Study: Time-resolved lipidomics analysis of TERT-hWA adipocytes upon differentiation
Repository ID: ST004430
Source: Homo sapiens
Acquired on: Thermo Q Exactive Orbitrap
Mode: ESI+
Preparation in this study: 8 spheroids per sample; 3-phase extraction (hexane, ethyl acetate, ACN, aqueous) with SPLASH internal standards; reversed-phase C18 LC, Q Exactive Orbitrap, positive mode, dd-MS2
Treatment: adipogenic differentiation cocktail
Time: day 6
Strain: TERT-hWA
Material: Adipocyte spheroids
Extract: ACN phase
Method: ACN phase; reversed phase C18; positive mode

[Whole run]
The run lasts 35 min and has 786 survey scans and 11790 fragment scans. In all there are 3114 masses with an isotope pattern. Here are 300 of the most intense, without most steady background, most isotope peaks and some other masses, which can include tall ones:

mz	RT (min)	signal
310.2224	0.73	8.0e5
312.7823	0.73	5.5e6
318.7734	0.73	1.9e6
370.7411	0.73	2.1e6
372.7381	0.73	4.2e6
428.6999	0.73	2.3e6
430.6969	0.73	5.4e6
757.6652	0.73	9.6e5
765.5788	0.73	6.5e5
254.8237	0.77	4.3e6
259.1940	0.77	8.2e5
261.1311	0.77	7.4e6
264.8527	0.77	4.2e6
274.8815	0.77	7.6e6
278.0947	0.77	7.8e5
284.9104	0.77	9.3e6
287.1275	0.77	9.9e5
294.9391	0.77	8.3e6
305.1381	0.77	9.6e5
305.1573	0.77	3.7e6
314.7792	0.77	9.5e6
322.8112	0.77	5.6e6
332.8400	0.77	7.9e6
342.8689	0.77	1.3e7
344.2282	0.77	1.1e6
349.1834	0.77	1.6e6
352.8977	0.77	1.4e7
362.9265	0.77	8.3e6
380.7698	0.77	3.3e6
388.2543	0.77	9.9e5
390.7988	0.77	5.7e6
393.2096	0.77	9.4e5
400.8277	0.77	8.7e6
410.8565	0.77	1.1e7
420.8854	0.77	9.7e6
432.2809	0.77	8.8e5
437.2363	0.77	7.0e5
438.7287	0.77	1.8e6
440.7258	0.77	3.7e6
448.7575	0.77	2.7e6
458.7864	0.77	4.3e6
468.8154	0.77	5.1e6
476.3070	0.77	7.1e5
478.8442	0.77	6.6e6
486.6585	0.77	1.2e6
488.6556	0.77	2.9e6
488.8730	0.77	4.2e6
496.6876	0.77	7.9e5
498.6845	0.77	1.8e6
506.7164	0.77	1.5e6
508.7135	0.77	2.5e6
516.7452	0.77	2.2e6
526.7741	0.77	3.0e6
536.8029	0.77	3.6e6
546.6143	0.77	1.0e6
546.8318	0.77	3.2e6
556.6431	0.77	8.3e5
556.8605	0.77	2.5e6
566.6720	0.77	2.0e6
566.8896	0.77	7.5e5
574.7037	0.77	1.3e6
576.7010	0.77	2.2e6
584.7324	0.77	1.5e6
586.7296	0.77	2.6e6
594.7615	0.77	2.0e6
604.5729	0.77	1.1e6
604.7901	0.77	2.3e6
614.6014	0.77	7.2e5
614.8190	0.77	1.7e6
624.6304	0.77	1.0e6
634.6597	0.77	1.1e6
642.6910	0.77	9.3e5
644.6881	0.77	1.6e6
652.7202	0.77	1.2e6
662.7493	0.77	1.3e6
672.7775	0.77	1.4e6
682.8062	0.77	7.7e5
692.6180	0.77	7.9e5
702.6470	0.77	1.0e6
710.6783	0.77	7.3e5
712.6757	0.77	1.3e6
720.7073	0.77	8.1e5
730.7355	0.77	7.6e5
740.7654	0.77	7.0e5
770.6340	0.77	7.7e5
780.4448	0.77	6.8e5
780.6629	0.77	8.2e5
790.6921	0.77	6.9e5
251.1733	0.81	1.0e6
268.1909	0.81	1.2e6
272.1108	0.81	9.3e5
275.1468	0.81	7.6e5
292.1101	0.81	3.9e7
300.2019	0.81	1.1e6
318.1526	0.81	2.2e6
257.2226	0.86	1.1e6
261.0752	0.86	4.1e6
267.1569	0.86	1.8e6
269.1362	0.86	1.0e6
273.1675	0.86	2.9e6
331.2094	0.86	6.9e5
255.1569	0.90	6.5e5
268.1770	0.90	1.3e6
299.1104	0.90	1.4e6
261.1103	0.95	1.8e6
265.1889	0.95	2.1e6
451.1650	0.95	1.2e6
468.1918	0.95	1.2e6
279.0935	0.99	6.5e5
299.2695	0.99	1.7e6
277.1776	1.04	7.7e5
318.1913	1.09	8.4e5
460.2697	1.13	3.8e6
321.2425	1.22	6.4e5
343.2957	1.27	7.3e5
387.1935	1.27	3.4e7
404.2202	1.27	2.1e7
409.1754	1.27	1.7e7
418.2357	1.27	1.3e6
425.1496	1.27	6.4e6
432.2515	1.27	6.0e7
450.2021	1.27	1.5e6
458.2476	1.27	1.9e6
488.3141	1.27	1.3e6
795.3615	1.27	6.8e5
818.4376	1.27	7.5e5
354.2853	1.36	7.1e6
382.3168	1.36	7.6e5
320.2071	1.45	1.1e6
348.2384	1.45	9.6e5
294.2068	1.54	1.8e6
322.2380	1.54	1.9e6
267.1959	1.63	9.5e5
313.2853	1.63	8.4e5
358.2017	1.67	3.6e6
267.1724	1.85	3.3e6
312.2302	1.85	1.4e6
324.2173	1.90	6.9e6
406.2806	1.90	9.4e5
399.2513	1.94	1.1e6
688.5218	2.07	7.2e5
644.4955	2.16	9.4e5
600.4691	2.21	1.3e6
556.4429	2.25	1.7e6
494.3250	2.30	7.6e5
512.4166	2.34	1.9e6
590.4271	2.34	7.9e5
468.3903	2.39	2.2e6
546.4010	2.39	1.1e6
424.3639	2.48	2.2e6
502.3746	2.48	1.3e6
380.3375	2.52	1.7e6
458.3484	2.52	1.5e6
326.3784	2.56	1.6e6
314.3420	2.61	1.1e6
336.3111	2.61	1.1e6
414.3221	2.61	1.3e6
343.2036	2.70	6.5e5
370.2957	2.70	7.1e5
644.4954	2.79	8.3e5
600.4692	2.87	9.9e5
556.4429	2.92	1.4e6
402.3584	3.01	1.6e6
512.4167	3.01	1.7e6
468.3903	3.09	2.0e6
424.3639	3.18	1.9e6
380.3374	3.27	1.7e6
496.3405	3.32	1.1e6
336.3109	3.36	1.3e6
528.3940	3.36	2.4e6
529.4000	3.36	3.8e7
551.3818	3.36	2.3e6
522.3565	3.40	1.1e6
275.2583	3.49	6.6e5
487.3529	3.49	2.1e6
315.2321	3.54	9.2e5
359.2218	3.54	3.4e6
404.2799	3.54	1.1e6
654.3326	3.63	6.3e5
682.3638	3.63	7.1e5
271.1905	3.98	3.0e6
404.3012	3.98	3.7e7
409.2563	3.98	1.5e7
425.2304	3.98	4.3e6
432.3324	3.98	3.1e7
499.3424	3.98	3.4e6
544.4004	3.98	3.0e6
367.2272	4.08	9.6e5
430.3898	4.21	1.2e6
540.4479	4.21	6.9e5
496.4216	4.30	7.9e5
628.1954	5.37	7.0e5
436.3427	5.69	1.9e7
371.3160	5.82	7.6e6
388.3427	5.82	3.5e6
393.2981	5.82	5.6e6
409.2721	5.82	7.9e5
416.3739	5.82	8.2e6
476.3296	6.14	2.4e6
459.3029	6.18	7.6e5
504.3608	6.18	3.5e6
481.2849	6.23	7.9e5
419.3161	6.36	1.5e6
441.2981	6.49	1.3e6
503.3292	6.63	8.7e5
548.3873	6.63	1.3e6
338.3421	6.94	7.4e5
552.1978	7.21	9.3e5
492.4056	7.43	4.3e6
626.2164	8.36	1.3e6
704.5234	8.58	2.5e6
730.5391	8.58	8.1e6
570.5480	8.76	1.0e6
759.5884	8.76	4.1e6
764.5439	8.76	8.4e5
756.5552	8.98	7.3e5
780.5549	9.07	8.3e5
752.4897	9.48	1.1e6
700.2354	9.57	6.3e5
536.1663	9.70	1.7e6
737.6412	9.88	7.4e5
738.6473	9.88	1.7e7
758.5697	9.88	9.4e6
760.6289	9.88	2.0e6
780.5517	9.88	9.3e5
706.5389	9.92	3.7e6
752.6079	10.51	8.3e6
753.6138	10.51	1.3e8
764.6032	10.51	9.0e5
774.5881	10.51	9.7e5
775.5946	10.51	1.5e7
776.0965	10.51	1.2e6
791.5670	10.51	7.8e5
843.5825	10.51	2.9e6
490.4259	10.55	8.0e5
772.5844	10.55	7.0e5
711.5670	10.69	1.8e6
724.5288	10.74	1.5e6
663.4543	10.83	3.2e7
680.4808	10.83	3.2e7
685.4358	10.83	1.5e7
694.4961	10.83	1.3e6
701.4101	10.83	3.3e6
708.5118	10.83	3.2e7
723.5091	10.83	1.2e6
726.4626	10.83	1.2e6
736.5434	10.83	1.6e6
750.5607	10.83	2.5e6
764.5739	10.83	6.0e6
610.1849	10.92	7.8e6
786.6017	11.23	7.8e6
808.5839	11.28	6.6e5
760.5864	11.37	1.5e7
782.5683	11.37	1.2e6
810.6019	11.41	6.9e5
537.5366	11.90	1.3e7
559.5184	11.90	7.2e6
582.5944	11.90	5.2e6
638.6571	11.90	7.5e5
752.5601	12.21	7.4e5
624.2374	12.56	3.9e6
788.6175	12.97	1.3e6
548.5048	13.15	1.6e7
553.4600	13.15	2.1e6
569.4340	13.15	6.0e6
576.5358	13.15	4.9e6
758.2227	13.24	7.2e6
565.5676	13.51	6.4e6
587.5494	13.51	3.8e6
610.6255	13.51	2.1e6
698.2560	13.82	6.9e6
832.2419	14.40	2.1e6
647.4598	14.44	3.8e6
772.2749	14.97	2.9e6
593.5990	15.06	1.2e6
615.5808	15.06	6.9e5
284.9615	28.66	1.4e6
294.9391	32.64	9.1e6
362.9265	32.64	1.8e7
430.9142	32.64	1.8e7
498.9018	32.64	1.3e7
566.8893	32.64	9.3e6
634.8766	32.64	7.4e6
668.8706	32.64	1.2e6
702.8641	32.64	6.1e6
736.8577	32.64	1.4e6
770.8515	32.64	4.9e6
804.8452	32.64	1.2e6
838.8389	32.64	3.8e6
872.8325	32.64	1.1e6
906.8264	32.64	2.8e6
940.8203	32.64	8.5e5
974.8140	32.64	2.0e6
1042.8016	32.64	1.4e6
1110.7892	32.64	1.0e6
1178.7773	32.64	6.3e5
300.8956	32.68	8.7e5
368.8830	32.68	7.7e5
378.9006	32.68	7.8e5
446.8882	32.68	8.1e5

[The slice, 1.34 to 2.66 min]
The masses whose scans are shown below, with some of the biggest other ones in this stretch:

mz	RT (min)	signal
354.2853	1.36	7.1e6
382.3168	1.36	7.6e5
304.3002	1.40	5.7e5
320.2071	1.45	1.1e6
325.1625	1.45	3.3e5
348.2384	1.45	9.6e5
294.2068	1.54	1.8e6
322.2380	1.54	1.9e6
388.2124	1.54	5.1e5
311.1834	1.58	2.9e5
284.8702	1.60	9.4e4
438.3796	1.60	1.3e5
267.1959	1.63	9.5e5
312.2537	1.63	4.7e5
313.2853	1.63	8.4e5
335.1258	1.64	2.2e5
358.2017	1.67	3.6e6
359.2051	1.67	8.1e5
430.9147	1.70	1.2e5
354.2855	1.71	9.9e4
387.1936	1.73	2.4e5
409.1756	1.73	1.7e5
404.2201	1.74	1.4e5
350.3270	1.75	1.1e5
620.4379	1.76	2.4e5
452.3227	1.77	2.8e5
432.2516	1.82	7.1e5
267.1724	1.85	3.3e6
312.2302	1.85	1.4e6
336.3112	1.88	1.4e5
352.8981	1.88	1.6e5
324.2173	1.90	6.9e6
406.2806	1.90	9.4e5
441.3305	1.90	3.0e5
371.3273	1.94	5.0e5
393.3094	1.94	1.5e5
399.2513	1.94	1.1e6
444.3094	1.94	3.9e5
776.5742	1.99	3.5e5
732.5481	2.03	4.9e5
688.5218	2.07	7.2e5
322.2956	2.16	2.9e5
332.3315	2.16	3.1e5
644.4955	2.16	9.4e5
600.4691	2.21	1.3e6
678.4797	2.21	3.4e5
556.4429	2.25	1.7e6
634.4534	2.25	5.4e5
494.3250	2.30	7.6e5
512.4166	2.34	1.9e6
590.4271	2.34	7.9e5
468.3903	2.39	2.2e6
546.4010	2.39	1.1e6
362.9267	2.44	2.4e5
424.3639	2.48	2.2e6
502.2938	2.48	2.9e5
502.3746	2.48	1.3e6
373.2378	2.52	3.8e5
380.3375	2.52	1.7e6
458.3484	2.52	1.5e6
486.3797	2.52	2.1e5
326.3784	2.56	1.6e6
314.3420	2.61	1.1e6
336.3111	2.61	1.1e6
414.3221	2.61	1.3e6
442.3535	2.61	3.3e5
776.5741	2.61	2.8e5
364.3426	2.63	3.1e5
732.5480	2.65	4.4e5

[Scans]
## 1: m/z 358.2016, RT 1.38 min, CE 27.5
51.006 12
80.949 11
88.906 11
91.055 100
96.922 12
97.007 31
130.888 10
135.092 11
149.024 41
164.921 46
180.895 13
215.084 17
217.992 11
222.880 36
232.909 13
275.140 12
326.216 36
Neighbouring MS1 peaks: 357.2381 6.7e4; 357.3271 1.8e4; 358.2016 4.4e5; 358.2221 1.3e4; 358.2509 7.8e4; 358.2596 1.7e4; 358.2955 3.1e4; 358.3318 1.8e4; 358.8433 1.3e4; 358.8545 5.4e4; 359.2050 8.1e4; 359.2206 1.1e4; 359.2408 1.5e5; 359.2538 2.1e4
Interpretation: Tentative composition C21H28NO4+. A better scan would help confirm this. Some main peaks are unassigned, so the spectrum may be mixed.

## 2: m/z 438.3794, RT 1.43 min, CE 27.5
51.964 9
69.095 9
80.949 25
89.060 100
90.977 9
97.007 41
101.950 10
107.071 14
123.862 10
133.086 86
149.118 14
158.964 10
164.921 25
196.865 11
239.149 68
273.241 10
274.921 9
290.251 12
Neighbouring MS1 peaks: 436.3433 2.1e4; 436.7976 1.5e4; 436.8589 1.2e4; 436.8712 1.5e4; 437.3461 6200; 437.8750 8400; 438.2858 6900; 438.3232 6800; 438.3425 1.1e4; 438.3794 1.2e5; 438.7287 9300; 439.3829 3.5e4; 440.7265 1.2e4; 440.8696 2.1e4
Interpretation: C23H52NO6+; most likely C23H48O6 as [M+NH4]+. No structure assigned. (p = 0.88). Likely class: Organooxygen compounds. A better scan would help confirm this.
Peak formulas, by exact mass: 239.149 = C10H23O6+; 149.118 = C7H17O3+; 107.071 = C4H11O3+
Chance of each structure for C23H48O6 [M+NH4]+: 2-[2-[2-[2-(2-tridecoxyethoxy)ethoxy]ethoxy]ethoxy]ethanol, CCCCCCCCCCCCCOCCOCCOCCOCCOCCO (0.25); CCCCCCCCCCCC(C)OCCOCCOCCOCCOCCO (in silico) (0.04); not listed (0.71)

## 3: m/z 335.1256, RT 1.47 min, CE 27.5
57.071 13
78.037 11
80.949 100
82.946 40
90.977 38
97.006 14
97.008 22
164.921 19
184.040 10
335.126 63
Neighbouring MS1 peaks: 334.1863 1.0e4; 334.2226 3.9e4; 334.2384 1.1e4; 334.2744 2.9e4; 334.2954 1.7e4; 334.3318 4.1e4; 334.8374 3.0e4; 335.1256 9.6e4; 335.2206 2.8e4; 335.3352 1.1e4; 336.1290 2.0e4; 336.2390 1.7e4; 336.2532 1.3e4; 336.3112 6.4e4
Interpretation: Composition C19H20NaO4+; not identified further. This ion alone may not settle the call. Some main peaks are unassigned, so the spectrum may be mixed. The spectrum may be mixed.

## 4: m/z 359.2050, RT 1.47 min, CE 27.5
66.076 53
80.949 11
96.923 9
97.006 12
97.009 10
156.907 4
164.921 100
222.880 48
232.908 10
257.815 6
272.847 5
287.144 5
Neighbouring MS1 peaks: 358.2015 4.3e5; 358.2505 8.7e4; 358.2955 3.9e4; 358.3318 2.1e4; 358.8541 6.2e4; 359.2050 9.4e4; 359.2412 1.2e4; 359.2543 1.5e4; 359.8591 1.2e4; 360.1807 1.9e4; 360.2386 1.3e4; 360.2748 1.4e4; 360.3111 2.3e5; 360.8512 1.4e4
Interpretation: Tentative composition C21H28NO4+. The selected precursor is its M+1 isotope peak. The spectrum may be mixed.

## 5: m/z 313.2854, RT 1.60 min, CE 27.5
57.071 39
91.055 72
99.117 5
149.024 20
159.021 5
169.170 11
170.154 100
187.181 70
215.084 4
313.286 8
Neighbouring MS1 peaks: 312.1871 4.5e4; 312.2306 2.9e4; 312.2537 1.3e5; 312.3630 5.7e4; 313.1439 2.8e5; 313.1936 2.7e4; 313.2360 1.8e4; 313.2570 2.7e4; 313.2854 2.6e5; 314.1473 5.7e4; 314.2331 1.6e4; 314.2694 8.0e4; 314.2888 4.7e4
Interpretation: C18H37N2O2+; most likely C18H36N2O2 as [M+H]+. No structure assigned. (p = 0.98).
Peak formulas, by exact mass: 313.286 = precursor; 187.181 = C10H23N2O+; 170.154 = C10H20NO+; 169.170 = C10H21N2+; 99.117 = C7H15+; 91.055 = C7H7+; 57.071 = C4H9+

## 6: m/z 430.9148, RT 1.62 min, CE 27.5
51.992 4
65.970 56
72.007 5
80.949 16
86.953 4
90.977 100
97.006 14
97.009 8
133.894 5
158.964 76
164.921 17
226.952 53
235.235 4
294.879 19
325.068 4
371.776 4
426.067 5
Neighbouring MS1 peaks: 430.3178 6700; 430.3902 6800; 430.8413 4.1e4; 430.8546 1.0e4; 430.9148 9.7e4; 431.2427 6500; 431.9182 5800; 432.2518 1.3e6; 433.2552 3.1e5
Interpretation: Reads as salt cluster ion. (p = 0.84)

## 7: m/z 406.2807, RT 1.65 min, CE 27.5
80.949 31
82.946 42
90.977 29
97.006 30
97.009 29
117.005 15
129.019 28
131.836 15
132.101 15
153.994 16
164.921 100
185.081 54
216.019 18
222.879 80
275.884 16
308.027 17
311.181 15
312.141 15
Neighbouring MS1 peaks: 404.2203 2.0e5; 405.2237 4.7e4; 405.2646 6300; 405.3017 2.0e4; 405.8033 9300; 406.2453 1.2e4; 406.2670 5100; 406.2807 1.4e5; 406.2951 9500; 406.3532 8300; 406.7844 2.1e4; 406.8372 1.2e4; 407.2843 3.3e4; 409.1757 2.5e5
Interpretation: Tentative composition C20H40NO7+. Some main peaks are unassigned, so the spectrum may be mixed.

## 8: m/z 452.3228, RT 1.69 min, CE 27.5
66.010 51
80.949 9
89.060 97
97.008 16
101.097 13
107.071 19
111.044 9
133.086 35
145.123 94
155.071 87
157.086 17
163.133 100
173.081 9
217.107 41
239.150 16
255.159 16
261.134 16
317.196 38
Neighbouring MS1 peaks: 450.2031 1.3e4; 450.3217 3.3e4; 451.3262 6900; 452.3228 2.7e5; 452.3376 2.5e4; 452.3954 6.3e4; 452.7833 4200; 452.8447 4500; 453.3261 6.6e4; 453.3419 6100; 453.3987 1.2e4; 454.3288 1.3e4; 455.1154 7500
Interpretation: Tentatively Bis[2-(2-butoxyethoxy)ethyl] hexandioate, CCCCOCCOCCOC(=O)CCCCC(=O)OCCOCCOCCCC (C22H42O8, [M+NH4]+). (p = 0.70).
Peak formulas, by exact mass: 239.150 = C10H23O6+; 217.107 = C10H17O5+; 173.081 = C8H13O4+; 163.133 = C8H19O3+; 157.086 = C8H13O3+; 155.071 = C8H11O3+; 145.123 = C8H17O2+; 133.086 = C6H13O3+; 111.044 = C6H7O2+; 107.071 = C4H11O3+; 101.097 = C6H13O+; 89.060 = C4H9O2+; 66.010 = C4H2O+•
Chance of each structure for C22H42O8 [M+NH4]+: Bis[2-(2-butoxyethoxy)ethyl] hexandioate, CCCCOCCOCCOC(=O)CCCCC(=O)OCCOCCOCCCC (0.70); not listed (0.30)

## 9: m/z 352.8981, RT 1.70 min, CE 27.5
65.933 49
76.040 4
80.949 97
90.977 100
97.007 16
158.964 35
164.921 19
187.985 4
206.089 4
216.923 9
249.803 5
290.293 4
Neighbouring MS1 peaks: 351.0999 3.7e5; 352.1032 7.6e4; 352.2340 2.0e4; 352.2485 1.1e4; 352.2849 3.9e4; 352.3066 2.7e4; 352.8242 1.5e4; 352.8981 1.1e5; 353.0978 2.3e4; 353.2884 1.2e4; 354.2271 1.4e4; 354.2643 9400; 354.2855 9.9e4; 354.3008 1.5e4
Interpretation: Reads as inorganic or metal-containing ion. (p = 0.80)

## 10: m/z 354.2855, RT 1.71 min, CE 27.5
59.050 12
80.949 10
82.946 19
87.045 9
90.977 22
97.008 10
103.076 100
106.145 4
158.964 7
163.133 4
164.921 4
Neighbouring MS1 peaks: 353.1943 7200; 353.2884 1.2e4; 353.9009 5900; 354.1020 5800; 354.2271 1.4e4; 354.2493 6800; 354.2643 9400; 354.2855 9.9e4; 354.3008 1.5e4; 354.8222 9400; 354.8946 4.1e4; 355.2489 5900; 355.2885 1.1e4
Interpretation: Tentatively CCCCOCCOCCOCOCCOCCOCCCC (C17H36O6, [M+NH4]+). (p = 0.59).
Peak formulas, by exact mass: 163.133 = C8H19O3+; 103.076 = C5H11O2+; 87.045 = C4H7O2+; 59.050 = C3H7O+
Chance of each structure for C17H36O6 [M+NH4]+: CCCCOCCOCCOCOCCOCCOCCCC (0.59); not listed (0.41)

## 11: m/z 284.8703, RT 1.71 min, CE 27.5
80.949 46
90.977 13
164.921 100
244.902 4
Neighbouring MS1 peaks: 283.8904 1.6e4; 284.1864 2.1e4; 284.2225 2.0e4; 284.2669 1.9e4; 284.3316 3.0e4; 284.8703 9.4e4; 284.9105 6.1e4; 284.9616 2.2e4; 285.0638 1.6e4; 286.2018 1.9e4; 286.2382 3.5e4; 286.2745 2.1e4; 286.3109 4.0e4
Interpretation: Reads as inorganic or metal-containing ion. (p = 0.80) The spectrum may be mixed.

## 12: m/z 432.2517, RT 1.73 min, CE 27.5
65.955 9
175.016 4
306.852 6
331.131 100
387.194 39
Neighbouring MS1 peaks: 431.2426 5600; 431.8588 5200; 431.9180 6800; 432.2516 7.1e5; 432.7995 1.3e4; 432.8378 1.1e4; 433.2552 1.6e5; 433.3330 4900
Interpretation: Losses from the precursor: C2H7N to 387.194. Ranked ion formulas (unconfirmed): C21H39NO6P+, score 0.79. Assuming C21H39NO6P+: fragment formulas: 387.194 C19H32O6P+, 331.131 C15H24O6P+, 175.016 C6H8O4P+.

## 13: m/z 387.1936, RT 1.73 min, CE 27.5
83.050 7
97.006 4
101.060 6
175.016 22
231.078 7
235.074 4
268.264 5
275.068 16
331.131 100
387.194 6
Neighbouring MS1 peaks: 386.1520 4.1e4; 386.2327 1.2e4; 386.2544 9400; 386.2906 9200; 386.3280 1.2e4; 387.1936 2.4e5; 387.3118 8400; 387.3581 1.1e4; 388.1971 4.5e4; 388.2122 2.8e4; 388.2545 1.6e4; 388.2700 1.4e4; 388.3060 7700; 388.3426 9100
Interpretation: Tentative composition C21H27N2O5+. A better scan would help confirm this.

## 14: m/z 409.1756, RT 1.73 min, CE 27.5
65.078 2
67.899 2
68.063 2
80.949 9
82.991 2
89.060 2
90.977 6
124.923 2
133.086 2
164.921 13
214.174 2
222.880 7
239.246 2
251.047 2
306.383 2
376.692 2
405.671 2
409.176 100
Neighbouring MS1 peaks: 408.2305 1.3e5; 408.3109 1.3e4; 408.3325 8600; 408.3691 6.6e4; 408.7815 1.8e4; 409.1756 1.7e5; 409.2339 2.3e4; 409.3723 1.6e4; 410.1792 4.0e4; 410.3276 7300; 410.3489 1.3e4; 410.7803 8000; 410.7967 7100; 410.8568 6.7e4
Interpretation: Small ions: 133.086 C6H13O3+, 89.060 C4H9O2+. Commonly read as 133.086 (polyethylene glycol unit), 89.060 (polyethylene glycol unit), though other structures fit.

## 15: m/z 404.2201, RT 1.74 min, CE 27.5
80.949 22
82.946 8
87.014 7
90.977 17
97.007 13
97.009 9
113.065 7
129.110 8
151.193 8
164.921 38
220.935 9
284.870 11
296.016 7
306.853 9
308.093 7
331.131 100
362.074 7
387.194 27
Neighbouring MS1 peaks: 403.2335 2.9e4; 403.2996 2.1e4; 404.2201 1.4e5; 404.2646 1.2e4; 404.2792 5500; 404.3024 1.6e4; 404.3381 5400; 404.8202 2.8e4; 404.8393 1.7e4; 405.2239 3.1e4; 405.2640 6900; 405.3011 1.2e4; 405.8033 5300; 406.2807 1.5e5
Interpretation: Tentative composition C21H30N3O5+. This ion alone may not settle the call.

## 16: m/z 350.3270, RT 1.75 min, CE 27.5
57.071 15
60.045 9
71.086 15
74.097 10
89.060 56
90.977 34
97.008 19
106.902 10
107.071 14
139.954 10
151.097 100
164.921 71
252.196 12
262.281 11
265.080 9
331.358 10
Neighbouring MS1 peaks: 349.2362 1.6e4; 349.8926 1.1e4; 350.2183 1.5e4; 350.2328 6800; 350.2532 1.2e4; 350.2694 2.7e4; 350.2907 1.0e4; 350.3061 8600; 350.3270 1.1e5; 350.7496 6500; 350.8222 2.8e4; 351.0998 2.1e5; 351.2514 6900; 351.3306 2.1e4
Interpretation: C19H44NO4+; most likely C19H40O4 as [M+NH4]+. No structure assigned. (p = 0.89) Likely class: Organooxygen compounds. The spectrum may be mixed.
Peak formulas, by exact mass: 151.097 = C6H15O4+; 107.071 = C4H11O3+; 71.086 = C5H11+; 57.071 = C4H9+
Chance of each structure for C19H40O4 [M+NH4]+: 2-[2-(2-tridecoxyethoxy)ethoxy]ethanol, CCCCCCCCCCCCCOCCOCCOCCO (0.49); 2-[2-(2-tridecan-2-yloxyethoxy)ethoxy]ethanol, CCCCCCCCCCCC(C)OCCOCCOCCO (0.05); not listed (0.46)

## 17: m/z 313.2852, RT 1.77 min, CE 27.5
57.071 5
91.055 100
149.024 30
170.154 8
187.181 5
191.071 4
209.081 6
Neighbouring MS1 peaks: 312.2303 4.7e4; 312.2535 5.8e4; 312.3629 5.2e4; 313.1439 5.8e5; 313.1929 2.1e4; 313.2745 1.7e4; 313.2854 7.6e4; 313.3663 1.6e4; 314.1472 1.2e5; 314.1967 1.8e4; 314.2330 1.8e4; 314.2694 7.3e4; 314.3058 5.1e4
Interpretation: Tentative composition C18H37N2O2+. (p = 0.60) The spectrum may be mixed.
Peak formulas, by exact mass: 187.181 = C10H23N2O+; 170.154 = C10H20NO+; 91.055 = C7H7+; 57.071 = C4H9+

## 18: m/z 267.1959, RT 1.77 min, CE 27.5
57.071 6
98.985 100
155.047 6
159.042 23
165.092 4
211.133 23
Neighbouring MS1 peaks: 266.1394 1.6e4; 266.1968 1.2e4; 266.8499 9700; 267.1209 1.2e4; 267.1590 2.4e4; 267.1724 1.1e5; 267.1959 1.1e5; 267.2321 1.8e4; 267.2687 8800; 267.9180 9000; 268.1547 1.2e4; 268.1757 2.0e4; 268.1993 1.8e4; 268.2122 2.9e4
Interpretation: C16H27O3+; most likely C16H26O3 as [M+H]+. No structure assigned. Some main peaks are unassigned, so the spectrum may be mixed. The spectrum may be mixed.

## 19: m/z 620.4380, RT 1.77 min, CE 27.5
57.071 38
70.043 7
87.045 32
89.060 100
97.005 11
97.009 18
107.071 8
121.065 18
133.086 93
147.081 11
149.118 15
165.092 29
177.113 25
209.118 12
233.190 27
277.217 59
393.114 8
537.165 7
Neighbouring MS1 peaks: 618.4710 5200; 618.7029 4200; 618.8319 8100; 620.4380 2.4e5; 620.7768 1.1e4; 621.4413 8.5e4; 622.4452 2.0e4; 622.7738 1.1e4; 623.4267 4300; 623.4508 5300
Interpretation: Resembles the [M+NH4]+ spectrum of Nonoxynol-9 (CCCCCCCCCc1ccc(OCCOCCOCCOCCOCCOCCOCCOCCOCCO)cc1, m/z 634.4525); the precursor differs by -CH2. 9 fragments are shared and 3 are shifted. Likely C32H58O10, observed as [M+NH4]+. The link is tentative.
Peak formulas, by exact mass: 277.217 = C18H29O2+; 233.190 = C16H25O+; 209.118 = C12H17O3+; 177.113 = C8H17O4+; 165.092 = C10H13O2+; 147.081 = C10H11O+; 133.086 = C6H13O3+; 121.065 = C8H9O+; 107.071 = C4H11O3+; 89.060 = C4H9O2+; 87.045 = C4H7O2+; 57.071 = C4H9+

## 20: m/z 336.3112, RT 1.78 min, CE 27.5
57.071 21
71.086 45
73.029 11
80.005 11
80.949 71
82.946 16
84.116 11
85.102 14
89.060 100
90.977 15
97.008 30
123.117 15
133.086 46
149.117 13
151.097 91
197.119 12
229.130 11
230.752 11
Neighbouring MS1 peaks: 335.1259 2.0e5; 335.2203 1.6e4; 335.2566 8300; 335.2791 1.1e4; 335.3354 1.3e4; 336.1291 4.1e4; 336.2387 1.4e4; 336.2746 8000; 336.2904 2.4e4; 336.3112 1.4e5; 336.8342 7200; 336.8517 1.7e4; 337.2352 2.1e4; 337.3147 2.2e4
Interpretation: Likely Triethylene Glycol Monododecyl Ether, CCCCCCCCCCCCOCCOCCOCCO or a close isomer (C18H38O4, [M+NH4]+). (p = 0.73). Likely class: Organooxygen compounds.
Peak formulas, by exact mass: 151.097 = C6H15O4+; 149.117 = C7H17O3+; 123.117 = C9H15+; 85.102 = C6H13+; 73.029 = C3H5O2+; 71.086 = C5H11+; 57.071 = C4H9+

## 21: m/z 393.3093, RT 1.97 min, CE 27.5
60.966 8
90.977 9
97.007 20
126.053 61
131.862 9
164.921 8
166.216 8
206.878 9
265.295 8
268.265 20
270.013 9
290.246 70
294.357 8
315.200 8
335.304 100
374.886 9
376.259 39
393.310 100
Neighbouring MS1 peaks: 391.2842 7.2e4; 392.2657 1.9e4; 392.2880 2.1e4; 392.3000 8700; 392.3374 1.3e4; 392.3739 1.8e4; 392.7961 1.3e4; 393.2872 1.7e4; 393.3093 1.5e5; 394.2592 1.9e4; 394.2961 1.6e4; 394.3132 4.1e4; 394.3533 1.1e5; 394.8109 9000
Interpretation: Composition C21H42N2NaO3+; not identified further. This ion alone may not settle the call. (p = 0.95).
Peak formulas, by exact mass: 393.310 = precursor; 335.304 = C19H40N2NaO+; 290.246 = C17H33NNaO+; 268.265 = C17H34NO+; 126.053 = C4H9NNaO2+

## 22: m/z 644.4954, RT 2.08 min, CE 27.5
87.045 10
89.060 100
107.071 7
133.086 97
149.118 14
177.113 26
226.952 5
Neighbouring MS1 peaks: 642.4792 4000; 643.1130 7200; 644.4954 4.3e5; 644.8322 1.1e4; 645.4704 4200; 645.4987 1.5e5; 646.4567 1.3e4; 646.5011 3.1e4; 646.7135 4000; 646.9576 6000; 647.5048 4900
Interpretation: Level 3: related to the [M+NH4]+ ion of Polidocanol, CCCCCCCCCCCCOCCOCCOCCOCCOCCOCCOCCOCCOCCO, with +C2H4O (+44.0262 Da). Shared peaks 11, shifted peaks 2. Likely C32H66O11, observed as [M+NH4]+. Treat the relationship as a lead only.
Peak formulas, by exact mass: 177.113 = C8H17O4+; 133.086 = C6H13O3+; 107.071 = C4H11O3+; 89.060 = C4H9O2+; 87.045 = C4H7O2+

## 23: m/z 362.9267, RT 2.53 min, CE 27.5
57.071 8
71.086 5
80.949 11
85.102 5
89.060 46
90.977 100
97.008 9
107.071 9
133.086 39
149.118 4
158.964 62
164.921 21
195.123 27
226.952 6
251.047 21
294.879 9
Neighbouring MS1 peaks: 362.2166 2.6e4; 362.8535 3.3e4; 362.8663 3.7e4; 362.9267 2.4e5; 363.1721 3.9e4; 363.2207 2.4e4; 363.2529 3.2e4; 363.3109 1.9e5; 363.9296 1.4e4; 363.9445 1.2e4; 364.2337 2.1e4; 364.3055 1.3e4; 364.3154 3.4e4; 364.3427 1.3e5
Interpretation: Reads as salt cluster ion. (p = 0.94) The spectrum may be mixed.

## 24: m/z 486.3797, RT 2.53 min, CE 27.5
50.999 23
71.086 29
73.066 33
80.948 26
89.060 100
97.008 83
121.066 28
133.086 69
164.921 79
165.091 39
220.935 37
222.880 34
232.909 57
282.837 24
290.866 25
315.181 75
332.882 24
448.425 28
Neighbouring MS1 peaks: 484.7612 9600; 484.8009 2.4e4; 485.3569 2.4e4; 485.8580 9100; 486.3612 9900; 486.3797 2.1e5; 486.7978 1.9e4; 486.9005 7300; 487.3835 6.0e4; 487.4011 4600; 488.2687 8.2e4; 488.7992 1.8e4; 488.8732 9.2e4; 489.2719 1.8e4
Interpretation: Tentative composition C27H52NO6+. A better scan would help confirm this. Some main peaks are unassigned, so the spectrum may be mixed.

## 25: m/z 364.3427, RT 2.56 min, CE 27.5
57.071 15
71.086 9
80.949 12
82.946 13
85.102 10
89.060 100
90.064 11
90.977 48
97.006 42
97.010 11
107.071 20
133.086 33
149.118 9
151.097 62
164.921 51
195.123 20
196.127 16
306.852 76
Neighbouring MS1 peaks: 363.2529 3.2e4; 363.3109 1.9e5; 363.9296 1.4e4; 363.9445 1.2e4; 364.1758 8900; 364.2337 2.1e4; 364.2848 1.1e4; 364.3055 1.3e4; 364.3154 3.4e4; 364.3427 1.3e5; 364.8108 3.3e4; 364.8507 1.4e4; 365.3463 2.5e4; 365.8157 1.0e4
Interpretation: [M+NH4]+ of C20H42O4; a weak lead is 2-[2-(2-tetradecoxyethoxy)ethoxy]ethanol, CCCCCCCCCCCCCCOCCOCCOCCO or something close to it. Some main peaks are unassigned, so the spectrum may be mixed. The spectrum may be mixed.

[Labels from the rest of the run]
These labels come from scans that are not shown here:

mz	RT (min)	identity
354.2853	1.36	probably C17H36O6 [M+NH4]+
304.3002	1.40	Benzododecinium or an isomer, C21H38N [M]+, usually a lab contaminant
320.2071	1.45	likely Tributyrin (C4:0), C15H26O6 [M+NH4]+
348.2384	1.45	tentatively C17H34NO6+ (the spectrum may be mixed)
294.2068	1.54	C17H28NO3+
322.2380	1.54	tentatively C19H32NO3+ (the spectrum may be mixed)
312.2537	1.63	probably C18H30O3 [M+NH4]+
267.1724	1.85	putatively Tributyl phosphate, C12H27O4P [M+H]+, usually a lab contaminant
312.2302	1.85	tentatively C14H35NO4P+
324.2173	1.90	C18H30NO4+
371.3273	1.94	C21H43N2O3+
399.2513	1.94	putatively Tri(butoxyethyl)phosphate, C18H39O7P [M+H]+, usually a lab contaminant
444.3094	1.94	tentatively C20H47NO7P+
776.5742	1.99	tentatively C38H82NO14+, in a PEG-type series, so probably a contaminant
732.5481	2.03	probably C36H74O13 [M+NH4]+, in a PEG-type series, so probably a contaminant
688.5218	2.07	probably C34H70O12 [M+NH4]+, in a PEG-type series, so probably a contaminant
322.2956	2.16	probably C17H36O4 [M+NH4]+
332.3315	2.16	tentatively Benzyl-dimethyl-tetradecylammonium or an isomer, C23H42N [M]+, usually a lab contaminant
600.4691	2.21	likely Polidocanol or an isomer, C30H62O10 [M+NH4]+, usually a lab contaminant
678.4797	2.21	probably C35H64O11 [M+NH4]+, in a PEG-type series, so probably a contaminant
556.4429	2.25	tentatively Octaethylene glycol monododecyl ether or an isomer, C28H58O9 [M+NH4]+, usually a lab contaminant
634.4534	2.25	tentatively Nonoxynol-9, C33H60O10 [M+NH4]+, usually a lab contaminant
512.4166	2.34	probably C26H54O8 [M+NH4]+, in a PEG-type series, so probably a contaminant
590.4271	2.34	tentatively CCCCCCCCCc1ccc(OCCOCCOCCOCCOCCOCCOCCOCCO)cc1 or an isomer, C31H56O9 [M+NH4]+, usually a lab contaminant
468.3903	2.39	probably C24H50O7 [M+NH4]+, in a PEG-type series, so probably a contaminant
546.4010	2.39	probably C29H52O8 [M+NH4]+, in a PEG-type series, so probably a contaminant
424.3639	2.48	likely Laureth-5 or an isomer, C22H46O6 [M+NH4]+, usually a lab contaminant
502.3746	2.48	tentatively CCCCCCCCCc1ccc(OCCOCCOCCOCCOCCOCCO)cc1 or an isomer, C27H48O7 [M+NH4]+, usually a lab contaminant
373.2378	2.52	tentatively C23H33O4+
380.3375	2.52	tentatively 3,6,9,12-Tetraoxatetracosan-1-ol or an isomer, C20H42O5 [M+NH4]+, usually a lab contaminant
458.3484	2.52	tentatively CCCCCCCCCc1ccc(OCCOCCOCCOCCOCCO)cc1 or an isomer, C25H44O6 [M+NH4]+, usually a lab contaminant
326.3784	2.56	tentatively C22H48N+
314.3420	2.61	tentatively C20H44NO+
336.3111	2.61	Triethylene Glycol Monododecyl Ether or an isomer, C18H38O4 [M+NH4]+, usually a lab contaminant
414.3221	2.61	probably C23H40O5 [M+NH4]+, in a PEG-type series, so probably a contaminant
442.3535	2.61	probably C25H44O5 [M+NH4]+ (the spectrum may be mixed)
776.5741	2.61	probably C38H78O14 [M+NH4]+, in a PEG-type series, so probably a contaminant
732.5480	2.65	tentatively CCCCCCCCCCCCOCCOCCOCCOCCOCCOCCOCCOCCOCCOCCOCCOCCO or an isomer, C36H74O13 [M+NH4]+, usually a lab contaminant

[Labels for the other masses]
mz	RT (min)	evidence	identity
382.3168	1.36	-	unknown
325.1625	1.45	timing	probably [M+Na]+ of the molecule that gives 320.2071 (likely Tributyrin (C4:0))
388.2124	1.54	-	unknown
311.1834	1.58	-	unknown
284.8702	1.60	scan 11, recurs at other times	probably an inorganic or metal-containing ion (perhaps background, or a peak's tail)
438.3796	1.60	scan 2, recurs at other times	probably C23H48O6 [M+NH4]+ (perhaps background, or a peak's tail)
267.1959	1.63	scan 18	probably C16H26O3 [M+H]+ (the spectrum may be mixed)
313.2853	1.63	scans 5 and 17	probably C18H36N2O2 [M+H]+
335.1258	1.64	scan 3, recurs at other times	probably C19H20NaO4+ (the spectrum may be mixed) (perhaps background, or a peak's tail)
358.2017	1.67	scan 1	tentatively C21H28NO4+ (the spectrum may be mixed)
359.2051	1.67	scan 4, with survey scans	probably an isotope peak of 358.2017
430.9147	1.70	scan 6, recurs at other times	probably a salt cluster ion (perhaps background, or a peak's tail)
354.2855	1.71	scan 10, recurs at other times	tentatively CCCCOCCOCCOCOCCOCCOCCCC, C17H36O6 [M+NH4]+, usually a lab contaminant (perhaps background, or a peak's tail)
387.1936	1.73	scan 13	tentatively C21H27N2O5+
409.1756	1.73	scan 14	unknown
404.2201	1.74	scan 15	tentatively C21H30N3O5+
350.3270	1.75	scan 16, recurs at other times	probably C19H40O4 [M+NH4]+ (the spectrum may be mixed) (perhaps background, or a peak's tail)
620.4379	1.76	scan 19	probably C32H58O10 [M+NH4]+, in a PEG-type series, so probably a contaminant
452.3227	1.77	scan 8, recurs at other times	tentatively Bis[2-(2-butoxyethoxy)ethyl] hexandioate, C22H42O8 [M+NH4]+, usually a lab contaminant (perhaps background, or a peak's tail)
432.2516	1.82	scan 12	unknown
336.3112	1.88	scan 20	likely Triethylene Glycol Monododecyl Ether or an isomer, C18H38O4 [M+NH4]+, usually a lab contaminant
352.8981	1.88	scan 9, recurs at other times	probably an inorganic or metal-containing ion (perhaps background, or a peak's tail)
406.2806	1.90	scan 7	tentatively C20H40NO7+ (the spectrum may be mixed)
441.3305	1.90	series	probably a PEG-type polymer or detergent, one of a series with steps of C2H4O
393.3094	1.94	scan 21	probably C21H42N2NaO3+
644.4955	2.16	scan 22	probably C32H66O11 [M+NH4]+, in a PEG-type series, so probably a contaminant
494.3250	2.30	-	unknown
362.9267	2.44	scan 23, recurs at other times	probably a salt cluster ion (perhaps background, or a peak's tail)
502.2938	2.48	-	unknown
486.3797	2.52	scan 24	tentatively C27H52NO6+ (the spectrum may be mixed)
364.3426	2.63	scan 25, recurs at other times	tentatively 2-[2-(2-tetradecoxyethoxy)ethoxy]ethanol or an isomer, C20H42O4 [M+NH4]+ (the spectrum may be mixed), usually a lab contaminant (perhaps background, or a peak's tail)

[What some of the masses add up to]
- At 1.45 min, 2 masses probably come from one molecule, likely Tributyrin (C4:0) (C15H26O6): 320.2071 [M+NH4]+ and 325.1625 [M+Na]+.